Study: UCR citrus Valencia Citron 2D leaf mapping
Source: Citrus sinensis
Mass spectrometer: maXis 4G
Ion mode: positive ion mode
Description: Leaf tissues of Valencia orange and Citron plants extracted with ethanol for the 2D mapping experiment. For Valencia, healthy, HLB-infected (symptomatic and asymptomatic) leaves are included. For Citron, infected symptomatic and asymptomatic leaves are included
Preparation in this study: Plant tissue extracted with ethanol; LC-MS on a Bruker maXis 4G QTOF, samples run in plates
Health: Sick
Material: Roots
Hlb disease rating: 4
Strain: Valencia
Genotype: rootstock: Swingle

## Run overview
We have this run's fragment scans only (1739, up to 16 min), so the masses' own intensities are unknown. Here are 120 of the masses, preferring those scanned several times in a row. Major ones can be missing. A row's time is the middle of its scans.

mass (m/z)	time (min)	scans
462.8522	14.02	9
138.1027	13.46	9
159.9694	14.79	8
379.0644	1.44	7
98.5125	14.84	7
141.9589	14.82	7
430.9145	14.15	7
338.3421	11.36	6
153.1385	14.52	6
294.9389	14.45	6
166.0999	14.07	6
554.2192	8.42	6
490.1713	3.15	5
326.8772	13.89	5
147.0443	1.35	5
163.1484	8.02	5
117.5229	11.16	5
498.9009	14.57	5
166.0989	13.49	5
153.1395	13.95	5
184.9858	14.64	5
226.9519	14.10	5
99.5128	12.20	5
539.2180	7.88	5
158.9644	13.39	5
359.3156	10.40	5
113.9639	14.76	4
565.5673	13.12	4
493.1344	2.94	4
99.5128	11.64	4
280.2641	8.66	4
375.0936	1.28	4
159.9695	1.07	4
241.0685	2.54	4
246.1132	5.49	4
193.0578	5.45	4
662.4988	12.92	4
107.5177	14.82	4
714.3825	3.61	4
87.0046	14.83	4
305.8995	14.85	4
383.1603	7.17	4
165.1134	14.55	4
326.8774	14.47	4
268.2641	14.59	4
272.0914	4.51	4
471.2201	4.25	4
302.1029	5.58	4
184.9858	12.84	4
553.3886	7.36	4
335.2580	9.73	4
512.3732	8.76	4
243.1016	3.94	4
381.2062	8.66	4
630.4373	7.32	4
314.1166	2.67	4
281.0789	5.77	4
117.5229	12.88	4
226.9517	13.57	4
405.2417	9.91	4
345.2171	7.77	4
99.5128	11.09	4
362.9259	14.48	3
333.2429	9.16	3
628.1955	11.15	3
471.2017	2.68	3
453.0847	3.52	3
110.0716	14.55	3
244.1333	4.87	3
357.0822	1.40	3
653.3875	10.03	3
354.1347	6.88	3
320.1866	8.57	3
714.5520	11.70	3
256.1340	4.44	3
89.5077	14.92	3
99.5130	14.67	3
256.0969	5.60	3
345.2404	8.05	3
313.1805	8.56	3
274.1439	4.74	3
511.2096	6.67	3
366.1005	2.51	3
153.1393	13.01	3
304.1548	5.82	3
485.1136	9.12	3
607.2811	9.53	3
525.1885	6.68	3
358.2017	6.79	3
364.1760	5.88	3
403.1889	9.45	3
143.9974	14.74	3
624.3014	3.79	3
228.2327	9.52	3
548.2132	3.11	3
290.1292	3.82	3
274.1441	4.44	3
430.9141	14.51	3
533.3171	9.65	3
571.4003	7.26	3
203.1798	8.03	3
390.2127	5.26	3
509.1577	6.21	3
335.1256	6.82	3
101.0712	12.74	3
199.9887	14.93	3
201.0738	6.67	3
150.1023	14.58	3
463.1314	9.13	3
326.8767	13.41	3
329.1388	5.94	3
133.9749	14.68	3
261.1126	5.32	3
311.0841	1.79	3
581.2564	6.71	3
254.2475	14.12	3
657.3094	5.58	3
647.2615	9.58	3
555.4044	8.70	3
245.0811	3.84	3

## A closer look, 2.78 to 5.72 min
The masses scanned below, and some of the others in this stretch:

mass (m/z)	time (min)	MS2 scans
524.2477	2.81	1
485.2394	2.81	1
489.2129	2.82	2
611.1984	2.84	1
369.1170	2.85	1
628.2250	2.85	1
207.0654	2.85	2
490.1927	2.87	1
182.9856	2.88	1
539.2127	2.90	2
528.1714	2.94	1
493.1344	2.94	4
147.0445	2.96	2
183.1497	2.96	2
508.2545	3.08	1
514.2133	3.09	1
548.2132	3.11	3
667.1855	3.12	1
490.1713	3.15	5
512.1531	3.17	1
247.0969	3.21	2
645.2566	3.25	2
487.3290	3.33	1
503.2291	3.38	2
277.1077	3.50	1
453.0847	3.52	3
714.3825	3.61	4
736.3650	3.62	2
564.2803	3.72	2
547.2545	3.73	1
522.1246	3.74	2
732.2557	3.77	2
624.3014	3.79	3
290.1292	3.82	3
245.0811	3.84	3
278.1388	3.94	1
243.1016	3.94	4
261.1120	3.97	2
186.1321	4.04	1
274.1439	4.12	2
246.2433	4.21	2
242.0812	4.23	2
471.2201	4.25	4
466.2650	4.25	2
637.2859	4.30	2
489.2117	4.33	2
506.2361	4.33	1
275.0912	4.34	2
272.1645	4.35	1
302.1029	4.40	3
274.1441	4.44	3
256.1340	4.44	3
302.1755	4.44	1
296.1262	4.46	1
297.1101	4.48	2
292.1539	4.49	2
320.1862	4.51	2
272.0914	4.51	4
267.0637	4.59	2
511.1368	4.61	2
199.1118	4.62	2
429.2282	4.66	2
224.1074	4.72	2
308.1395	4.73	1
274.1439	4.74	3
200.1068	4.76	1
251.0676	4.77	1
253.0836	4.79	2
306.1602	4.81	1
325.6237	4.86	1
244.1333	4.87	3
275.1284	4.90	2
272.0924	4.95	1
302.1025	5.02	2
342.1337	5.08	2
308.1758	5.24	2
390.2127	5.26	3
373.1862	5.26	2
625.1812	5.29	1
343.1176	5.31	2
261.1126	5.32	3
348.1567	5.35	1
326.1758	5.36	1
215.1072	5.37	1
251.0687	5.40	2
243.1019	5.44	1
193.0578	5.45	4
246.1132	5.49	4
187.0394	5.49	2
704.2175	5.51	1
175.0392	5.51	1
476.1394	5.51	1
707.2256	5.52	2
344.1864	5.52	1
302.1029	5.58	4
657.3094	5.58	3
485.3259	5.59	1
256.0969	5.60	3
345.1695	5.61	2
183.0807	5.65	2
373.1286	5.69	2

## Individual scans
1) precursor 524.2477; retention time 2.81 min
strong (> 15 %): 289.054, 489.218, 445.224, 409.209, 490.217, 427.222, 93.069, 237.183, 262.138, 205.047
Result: Unknown.

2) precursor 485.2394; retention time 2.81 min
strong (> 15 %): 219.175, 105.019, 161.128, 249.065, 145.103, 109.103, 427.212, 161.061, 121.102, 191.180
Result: Tentative composition C24H37O10+. A better scan would help confirm this. Much of the strong signal is not assigned to this ion.

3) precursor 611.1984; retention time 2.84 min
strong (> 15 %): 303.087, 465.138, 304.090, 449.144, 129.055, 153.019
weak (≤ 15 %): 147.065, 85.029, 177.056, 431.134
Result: [M+H]+, C28H34O15, COc1ccc(C2CC(=O)c3c(O)cc(OC4OC(COC5OC(C)C(O)C(O)C5O)C(O)C(O)C4O)cc3O2)cc1O, Hesperidin [level 2] Regioisomers cannot be ruled out by MS2.
Peaks: 85.029: C4H5O2+ | 129.055: C6H9O3+ | 147.065: C6H11O4+ | 303.087: C16H15O6+ | 431.134: C22H23O9+ loss of C6H12O6 | 449.144: C22H25O10+ loss of C6H10O5 | 465.138: C22H25O11+ loss of C6H10O4

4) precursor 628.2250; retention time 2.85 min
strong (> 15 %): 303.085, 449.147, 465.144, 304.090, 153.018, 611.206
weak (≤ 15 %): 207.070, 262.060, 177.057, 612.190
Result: Appears at about the same time as scan 3, and together they fit one molecule, C28H34O15, as [M+H]+ there and [M+NH4]+ here. So this ion is probably C28H38NO15+.
Peaks: 153.018: C7H5O4+ | 303.085: C16H15O6+ | 449.147: C25H23NO7+• | 465.144: C25H23NO8+• | 612.190: C27H34NO15+ loss of CH4

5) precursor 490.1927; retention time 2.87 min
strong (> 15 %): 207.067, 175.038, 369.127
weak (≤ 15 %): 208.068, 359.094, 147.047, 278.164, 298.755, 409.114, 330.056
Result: Tentative composition C21H32NO12+. A better scan would help confirm this.

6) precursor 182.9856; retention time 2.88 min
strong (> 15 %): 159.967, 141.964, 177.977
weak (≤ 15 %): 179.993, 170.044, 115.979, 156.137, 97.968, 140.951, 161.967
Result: Reads as inorganic or metal-containing ion. (p = 0.80)

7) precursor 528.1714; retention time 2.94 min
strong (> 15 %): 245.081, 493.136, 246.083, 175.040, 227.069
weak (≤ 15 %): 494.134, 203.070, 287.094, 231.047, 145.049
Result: Likely formula C23H26O13 ([M+NH4]+, ion C23H30NO13+). (p = 0.97). Class: Coumarins and derivatives.
Possible structures for C23H26O13 [M+NH4]+ (probability): CC1(C)Oc2ccc3ccc(=O)oc3c2C(O)C1OC1OC(COC(=O)CC(=O)O)C(O)C(O)C1O (in silico), p=0.16 | not listed, p=0.84
Peaks: 145.049: C6H9O4+ | 203.070: C12H11O3+ | 245.081: C14H13O4+ | 493.136: C23H25O12+ loss of H2O + NH3

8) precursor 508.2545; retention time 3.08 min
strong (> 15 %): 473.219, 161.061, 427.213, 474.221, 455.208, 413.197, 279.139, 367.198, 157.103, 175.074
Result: The ion is C26H38NO9+. (p = 0.94).
Peaks: 279.139: C19H19O2+ | 413.197: C24H29O6+ | 427.213: C25H31O6+ | 455.208: C26H31O7+ loss of 2 H2O + NH3 | 473.219: C26H33O8+ loss of H2O + NH3

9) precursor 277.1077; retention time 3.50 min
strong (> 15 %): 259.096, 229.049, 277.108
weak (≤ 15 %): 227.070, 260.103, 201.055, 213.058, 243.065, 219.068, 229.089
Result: Likely formula C15H16O5 ([M+H]+, ion C15H17O5+). (p = 0.97). Class: Coumarins and derivatives.
Peaks: 201.055: C12H9O3+ loss of C3H8O2 | 227.070: C14H11O3+ | 229.049: C13H9O4+ | 243.065: C14H11O4+ | 259.096: C15H15O4+ loss of H2O | 277.108: C15H17O5+ (precursor)

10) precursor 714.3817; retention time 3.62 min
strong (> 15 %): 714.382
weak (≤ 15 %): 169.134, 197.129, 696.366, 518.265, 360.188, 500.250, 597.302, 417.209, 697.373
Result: Likely formula C35H51N7O9 ([M+H]+, ion C35H52N7O9+). (p = 0.95). Class: Carboxylic acids and derivatives.
Possible structures for C35H51N7O9 [M+H]+ (probability): CC(C)C1NC(=O)C2CCCN2C(=O)C(C(C)C)NC(=O)C2CCCN2C(=O)C(C(C)O)NC(=O)CNC(=O)C(Cc2ccc(O)cc2)NC1=O (in silico), p=0.21 | not listed, p=0.79
Peaks: 169.134: C9H17N2O+ | 197.129: C10H17N2O2+ | 360.188: C14H26N5O6+ | 417.209: C16H29N6O7+ | 500.250: C25H34N5O6+ | 518.265: C30H36N3O5+ loss of C5H16N4O4 | 597.302: C30H41N6O7+ loss of C5H11NO2 | 714.382: C35H52N7O9+ (precursor)

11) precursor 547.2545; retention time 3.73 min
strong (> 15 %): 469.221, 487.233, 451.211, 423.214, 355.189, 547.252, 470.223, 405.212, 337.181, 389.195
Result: The ion is C29H39O10+. (p = 0.99).
Peaks: 337.181: C22H25O3+ | 355.189: C22H27O4+ loss of C7H12O6 | 389.195: C22H29O6+ loss of C7H10O4 | 405.212: C19H33O9+ loss of C10H6O | 451.211: C27H31O6+ | 469.221: C27H33O7+ loss of C2H6O3 | 487.233: C27H35O8+ loss of C2H4O2 | 547.252: C29H39O10+ (precursor)

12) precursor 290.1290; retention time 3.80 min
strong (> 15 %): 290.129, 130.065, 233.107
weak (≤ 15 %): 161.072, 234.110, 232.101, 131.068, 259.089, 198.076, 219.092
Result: Likely formula C18H15N3O ([M+H]+, ion C18H16N3O+). (p = 0.91).
Peaks: 130.065: C9H8N+ loss of C9H8N2O | 161.072: C9H9N2O+ loss of C9H7N | 219.092: C15H11N2+ loss of C3H5NO | 233.107: C16H13N2+ loss of C2H3NO | 290.129: C18H16N3O+ (precursor)

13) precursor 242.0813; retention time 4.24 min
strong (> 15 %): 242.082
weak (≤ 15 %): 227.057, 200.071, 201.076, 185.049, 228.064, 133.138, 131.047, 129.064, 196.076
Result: The ion is C14H12NO3+. (p = 0.98).
Peaks: 196.076: C13H10NO+ loss of CH2O2 | 200.071: C12H10NO2+ loss of C2H2O | 227.057: C13H9NO3+• | 242.082: C14H12NO3+ (precursor)

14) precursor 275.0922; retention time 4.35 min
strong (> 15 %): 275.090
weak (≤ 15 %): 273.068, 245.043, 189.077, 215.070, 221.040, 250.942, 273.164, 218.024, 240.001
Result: Tentative composition C15H15O5+.

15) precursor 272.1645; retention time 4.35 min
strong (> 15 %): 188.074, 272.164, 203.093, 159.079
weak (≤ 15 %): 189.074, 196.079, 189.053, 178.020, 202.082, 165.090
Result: Tentative composition C17H22NO2+. A better scan would help confirm this. Much of the strong signal is not assigned to this ion.

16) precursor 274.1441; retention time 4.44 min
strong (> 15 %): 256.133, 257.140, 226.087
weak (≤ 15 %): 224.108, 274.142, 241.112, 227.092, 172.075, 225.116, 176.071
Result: Likely formula C16H19NO3 ([M+H]+, ion C16H20NO3+). (p = 0.99).
Possible structures for C16H19NO3 [M+H]+ (probability): COc1c(C=CC(C)(C)O)c(=O)n(C)c2ccccc12, p=0.45 | not listed, p=0.55
Peaks: 224.108: C15H14NO+ | 226.087: C14H12NO2+ | 256.133: C16H18NO2+ loss of H2O | 257.140: C16H19NO2+• | 274.142: C16H20NO3+ (precursor)

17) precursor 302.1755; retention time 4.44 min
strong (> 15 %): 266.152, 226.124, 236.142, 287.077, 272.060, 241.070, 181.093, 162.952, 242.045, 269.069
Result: The ion is C18H24NO3+. A better scan would help confirm this.

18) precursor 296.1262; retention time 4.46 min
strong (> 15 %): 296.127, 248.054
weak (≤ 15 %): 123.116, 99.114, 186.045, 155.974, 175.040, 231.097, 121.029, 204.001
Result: Comes out with scan 16, and the two masses fit one molecule, C16H19NO3, as [M+H]+ there and [M+Na]+ here. That would make the ion C16H19NNaO3+.

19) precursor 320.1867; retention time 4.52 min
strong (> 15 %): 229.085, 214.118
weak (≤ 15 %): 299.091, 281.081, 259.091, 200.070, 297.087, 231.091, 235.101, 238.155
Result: Tentative composition C18H26NO4+. A better scan would help confirm this. Much of the strong signal is not assigned to this ion.

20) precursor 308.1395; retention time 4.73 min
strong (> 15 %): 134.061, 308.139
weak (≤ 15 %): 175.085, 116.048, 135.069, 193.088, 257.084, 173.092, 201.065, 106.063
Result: [M+H]+ of C18H17N3O2, probably Anitrazafen, COc1ccc(-c2nnc(C)nc2-c2ccc(OC)cc2)cc1. A better scan would help confirm this. (p = 0.72).
Possible structures for C18H17N3O2 [M+H]+ (probability): Anitrazafen, COc1ccc(-c2nnc(C)nc2-c2ccc(OC)cc2)cc1, p=0.72 | not listed, p=0.28
Peaks: 134.061: C8H8NO+ loss of C10H10N2O | 201.065: C11H9N2O2+ loss of C7H9N

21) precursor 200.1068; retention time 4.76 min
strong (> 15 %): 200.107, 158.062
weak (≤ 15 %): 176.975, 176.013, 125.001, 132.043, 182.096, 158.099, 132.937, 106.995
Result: The ion is C13H14NO+.

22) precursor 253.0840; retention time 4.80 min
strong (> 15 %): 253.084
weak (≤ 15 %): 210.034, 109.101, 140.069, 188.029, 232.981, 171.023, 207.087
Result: Tentative composition C14H14NaO3+. This ion alone may not settle the call.

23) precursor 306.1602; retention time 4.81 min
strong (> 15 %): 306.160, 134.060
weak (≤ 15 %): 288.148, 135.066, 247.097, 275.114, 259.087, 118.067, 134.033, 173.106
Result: Tentative composition C19H20N3O+. (p = 0.63).
Possible structures for C19H19N3O [M+H]+ (probability): CN1c2ccccc2C(=O)N2CCC3c4ccccc4NC3C21, p=0.38 | Goshuyuamide I, CNc1ccccc1C(=O)N1CCc2c([nH]c3ccccc23)C1, p=0.12 | not listed, p=0.50
Peaks: 134.060: C8H8NO+ loss of C11H12N2 | 306.160: C19H20N3O+ (precursor)

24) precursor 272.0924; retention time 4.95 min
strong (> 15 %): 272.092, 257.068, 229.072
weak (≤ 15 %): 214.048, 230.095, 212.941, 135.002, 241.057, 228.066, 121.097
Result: The ion is C15H14NO4+. A better scan would help confirm this.

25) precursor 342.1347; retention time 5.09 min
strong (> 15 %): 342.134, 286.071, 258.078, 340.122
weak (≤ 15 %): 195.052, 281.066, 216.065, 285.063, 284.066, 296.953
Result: Tentative composition C19H20NO5+.

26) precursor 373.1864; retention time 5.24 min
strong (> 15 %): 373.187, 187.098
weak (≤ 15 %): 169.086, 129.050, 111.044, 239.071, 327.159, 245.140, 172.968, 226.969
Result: The ion is C18H29O8+. A better scan would help confirm this.

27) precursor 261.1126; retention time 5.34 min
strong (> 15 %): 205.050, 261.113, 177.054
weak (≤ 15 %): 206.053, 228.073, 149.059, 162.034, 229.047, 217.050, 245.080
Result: Likely formula C15H16O4 ([M+H]+, ion C15H17O4+). A better scan would help confirm this. (p = 0.87).
Peaks: 177.054: C10H9O3+ loss of C5H8O | 205.050: C11H9O4+ loss of C4H8 | 261.113: C15H17O4+ (precursor)

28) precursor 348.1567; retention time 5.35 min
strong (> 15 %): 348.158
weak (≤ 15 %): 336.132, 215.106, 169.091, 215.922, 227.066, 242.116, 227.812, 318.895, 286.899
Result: Tentative composition C20H23NNaO3+. This ion alone may not settle the call.

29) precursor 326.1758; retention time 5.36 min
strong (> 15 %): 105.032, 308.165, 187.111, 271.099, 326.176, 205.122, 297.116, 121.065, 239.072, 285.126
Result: Likely formula C20H23NO3 ([M+H]+, ion C20H24NO3+).

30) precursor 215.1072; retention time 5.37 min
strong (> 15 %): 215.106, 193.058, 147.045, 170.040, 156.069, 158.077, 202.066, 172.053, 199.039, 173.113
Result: The ion is C14H15O2+. A better scan would help confirm this. Much of the strong signal is not assigned to this ion.

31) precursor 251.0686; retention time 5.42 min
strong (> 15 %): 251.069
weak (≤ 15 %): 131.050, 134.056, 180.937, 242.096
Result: Tentative composition C14H12NaO3+. This ion alone may not settle the call.

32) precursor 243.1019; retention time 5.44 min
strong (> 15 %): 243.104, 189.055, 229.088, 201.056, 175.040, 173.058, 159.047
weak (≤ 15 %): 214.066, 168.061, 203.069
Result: Neutral losses: C3H6 to 201.056, C5H8 to 175.040.

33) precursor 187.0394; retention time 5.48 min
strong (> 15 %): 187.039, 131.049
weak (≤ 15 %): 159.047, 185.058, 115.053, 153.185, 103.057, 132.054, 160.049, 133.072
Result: Likely formula C11H6O3 ([M+H]+, ion C11H7O3+). A better scan would help confirm this. (p = 0.81).
Possible structures for C11H6O3 [M+H]+ (probability): angelicin, O=c1ccc2ccc3occc3c2o1, p=0.18 | Pseudoisopsoralen, O=c1ccc2ccc3ccoc3c2o1, p=0.09 | Psoralen, O=c1ccc2cc3ccoc3cc2o1, p=0.07 | pyrano[3,2-b][1]benzofuran-2-one, O=c1ccc2oc3ccccc3c2o1, p=0.07 | furo[2,3-f]chromen-9-one, O=c1ccoc2ccc3ccoc3c12, p=0.06 | not listed, p=0.53
Peaks: 131.049: C9H7O+ loss of C2O2 | 187.039: C11H7O3+ (precursor)

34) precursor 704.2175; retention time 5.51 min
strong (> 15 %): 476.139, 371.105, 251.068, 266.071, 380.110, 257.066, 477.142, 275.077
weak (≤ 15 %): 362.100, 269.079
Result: Neutral losses: C12H20O10 to 380.110. Formula candidates: C26H43NO19P+ 0.18.

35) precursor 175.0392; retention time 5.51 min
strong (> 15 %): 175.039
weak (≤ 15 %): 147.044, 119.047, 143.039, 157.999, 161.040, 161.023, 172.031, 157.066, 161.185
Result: [M+H]+ of C10H6O3; best candidate, uncertain: 5-Hydroxy-1,4-naphthoquinone, O=C1C=CC(=O)c2c(O)cccc21.

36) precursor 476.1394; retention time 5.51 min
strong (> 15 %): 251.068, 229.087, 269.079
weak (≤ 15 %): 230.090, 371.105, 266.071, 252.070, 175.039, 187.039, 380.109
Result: Not annotated.

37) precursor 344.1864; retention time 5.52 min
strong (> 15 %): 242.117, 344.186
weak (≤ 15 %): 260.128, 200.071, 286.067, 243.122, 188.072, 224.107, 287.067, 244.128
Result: Tentative composition C20H26NO4+. A better scan would help confirm this. (p = 0.88).
Peaks: 200.071: C12H10NO2+ loss of C8H16O2 | 224.107: C15H14NO+ loss of C5H12O3 | 242.117: C15H16NO2+ loss of C5H10O2 | 260.128: C15H18NO3+ loss of C5H8O | 344.186: C20H26NO4+ (precursor)

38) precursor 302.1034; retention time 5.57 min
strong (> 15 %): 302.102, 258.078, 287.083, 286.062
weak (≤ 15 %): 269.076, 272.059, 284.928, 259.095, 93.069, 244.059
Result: Tentative composition C16H16NO5+. A better scan would help confirm this.

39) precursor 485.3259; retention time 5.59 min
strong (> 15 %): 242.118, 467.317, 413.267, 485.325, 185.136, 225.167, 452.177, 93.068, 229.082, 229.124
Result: The ion is C30H45O5+. A better scan would help confirm this. Much of the strong signal is not assigned to this ion.

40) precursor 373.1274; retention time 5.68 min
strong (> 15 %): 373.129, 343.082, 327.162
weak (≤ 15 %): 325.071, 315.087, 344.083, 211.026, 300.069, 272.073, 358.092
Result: [M+H]+ of C20H20O7; a weak lead is Tangeritin, COc1ccc(-c2cc(=O)c3c(OC)c(OC)c(OC)c(OC)c3o2)cc1 or something close to it.

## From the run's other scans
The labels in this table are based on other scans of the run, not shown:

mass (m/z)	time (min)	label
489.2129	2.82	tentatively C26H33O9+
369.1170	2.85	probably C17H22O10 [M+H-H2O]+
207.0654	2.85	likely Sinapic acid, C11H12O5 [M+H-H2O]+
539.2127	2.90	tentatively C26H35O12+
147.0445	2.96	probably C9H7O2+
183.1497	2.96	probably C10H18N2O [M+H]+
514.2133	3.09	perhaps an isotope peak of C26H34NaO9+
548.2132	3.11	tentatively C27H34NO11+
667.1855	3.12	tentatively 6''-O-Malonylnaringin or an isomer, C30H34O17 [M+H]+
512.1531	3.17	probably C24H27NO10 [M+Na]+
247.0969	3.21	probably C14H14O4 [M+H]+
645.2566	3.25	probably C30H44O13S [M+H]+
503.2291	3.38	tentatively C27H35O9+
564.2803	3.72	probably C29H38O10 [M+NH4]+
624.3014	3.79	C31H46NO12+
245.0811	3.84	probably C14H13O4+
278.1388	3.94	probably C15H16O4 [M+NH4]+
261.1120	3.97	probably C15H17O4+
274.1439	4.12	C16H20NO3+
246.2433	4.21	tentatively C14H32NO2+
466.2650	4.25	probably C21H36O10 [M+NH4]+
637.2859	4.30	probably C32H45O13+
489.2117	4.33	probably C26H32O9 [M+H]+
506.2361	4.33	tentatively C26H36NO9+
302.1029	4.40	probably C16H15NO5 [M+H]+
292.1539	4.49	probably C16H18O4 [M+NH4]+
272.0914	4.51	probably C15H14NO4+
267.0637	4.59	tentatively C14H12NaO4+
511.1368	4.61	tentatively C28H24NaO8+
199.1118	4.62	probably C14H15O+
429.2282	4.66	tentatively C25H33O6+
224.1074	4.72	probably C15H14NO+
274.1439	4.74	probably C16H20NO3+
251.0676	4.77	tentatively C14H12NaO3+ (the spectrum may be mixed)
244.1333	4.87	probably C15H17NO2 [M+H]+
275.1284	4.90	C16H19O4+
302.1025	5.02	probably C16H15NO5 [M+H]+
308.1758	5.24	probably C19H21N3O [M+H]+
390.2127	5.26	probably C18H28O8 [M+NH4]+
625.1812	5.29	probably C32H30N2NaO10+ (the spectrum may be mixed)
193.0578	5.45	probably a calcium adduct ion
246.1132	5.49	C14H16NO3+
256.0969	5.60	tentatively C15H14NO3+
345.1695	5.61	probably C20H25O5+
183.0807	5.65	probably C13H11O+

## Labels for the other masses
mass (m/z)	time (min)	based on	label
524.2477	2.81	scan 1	unlabelled
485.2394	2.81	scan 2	tentatively C24H37O10+ (the spectrum may be mixed)
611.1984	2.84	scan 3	putatively Hesperidin or an isomer, C28H34O15 [M+H]+
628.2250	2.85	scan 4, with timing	probably [M+NH4]+ of the molecule that gives 611.1984 (putatively Hesperidin or an isomer)
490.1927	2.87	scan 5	tentatively C21H32NO12+
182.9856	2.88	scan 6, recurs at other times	probably an inorganic or metal-containing ion (perhaps background, or a peak's tail)
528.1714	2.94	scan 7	probably C23H26O13 [M+NH4]+
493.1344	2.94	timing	probably [M+H-H2O]+ of the molecule that gives 528.1714 (C23H26O13)
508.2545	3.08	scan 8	C26H38NO9+
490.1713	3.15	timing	probably [M+H]+ of the molecule that gives 512.1531 (C24H27NO10)
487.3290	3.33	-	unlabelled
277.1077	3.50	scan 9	probably C15H16O5 [M+H]+
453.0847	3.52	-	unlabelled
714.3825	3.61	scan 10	probably C35H51N7O9 [M+H]+
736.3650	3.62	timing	probably [M+Na]+ of the molecule that gives 714.3825 (C35H51N7O9)
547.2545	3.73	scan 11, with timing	probably [M+H]+ of the molecule that gives 564.2803 (C29H38O10)
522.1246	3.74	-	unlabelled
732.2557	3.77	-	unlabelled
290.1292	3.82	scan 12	probably C18H15N3O [M+H]+
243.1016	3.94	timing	probably [M+H-H2O]+ of the molecule that gives 278.1388 (C15H16O4)
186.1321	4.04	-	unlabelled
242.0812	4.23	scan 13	C14H12NO3+
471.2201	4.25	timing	probably [M+Na]+ of the molecule that gives 466.2650 (C21H36O10)
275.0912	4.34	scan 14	tentatively C15H15O5+
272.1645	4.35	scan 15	tentatively C17H22NO2+ (the spectrum may be mixed)
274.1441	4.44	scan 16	probably C16H19NO3 [M+H]+
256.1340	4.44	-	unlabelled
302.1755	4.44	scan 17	probably C18H24NO3+
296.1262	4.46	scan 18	probably C16H19NNaO3+
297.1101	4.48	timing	probably [M+Na]+ of the molecule that gives 292.1539 (C16H18O4)
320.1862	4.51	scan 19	tentatively C18H26NO4+ (the spectrum may be mixed)
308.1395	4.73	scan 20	likely Anitrazafen, C18H17N3O2 [M+H]+
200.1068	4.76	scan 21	probably C13H14NO+
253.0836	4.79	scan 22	tentatively C14H14NaO3+
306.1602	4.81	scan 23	tentatively C19H20N3O+
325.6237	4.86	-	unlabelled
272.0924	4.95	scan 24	probably C15H14NO4+
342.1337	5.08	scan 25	tentatively C19H20NO5+
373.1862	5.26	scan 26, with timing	probably [M+H]+ of the molecule that gives 390.2127 (C18H28O8)
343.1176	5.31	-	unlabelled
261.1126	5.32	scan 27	probably C15H16O4 [M+H]+
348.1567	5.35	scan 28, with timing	probably [M+Na]+ of the molecule that gives 326.1758 (C20H23NO3)
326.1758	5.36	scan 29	probably C20H23NO3 [M+H]+
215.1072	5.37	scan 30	probably C14H15O2+ (the spectrum may be mixed)
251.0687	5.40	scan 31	tentatively C14H12NaO3+
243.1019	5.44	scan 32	unlabelled
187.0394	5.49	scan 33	probably C11H6O3 [M+H]+
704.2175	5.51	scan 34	unlabelled
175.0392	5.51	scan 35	tentatively 5-Hydroxy-1,4-naphthoquinone, C10H6O3 [M+H]+
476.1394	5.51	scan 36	unlabelled
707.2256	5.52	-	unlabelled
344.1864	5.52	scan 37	tentatively C20H26NO4+
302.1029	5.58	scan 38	tentatively C16H16NO5+
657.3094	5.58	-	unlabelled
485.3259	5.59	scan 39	probably C30H45O5+ (the spectrum may be mixed)
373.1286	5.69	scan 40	tentatively Tangeritin or an isomer, C20H20O7 [M+H]+

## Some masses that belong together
- At 2.84 min, 2 masses probably come from one molecule, putatively Hesperidin or an isomer (C28H34O15): 611.1984 [M+H]+ and 628.2250 [M+NH4]+.
- At 2.94 min, 2 masses probably come from one molecule, C23H26O13: 528.1714 [M+NH4]+ and 493.1344 [M+H-H2O]+.
- At 3.17 min, 2 masses probably come from one molecule, C24H27NO10: 512.1531 [M+Na]+ and 490.1713 [M+H]+.
- At 3.61 min, 2 masses probably come from one molecule, C35H51N7O9: 714.3825 [M+H]+ and 736.3650 [M+Na]+.
- At 3.72 min, 2 masses probably come from one molecule, C29H38O10: 564.2803 [M+NH4]+ and 547.2545 [M+H]+.
- At 3.94 min, 2 masses probably come from one molecule, C15H16O4: 278.1388 [M+NH4]+ and 243.1016 [M+H-H2O]+.
- At 4.25 min, 2 masses probably come from one molecule, C21H36O10: 466.2650 [M+NH4]+ and 471.2201 [M+Na]+.
- At 4.49 min, 2 masses probably come from one molecule, C16H18O4: 292.1539 [M+NH4]+ and 297.1101 [M+Na]+.
- At 5.26 min, 2 masses probably come from one molecule, C18H28O8: 390.2127 [M+NH4]+ and 373.1862 [M+H]+.
- At 5.36 min, 2 masses probably come from one molecule, C20H23NO3: 326.1758 [M+H]+ and 348.1567 [M+Na]+.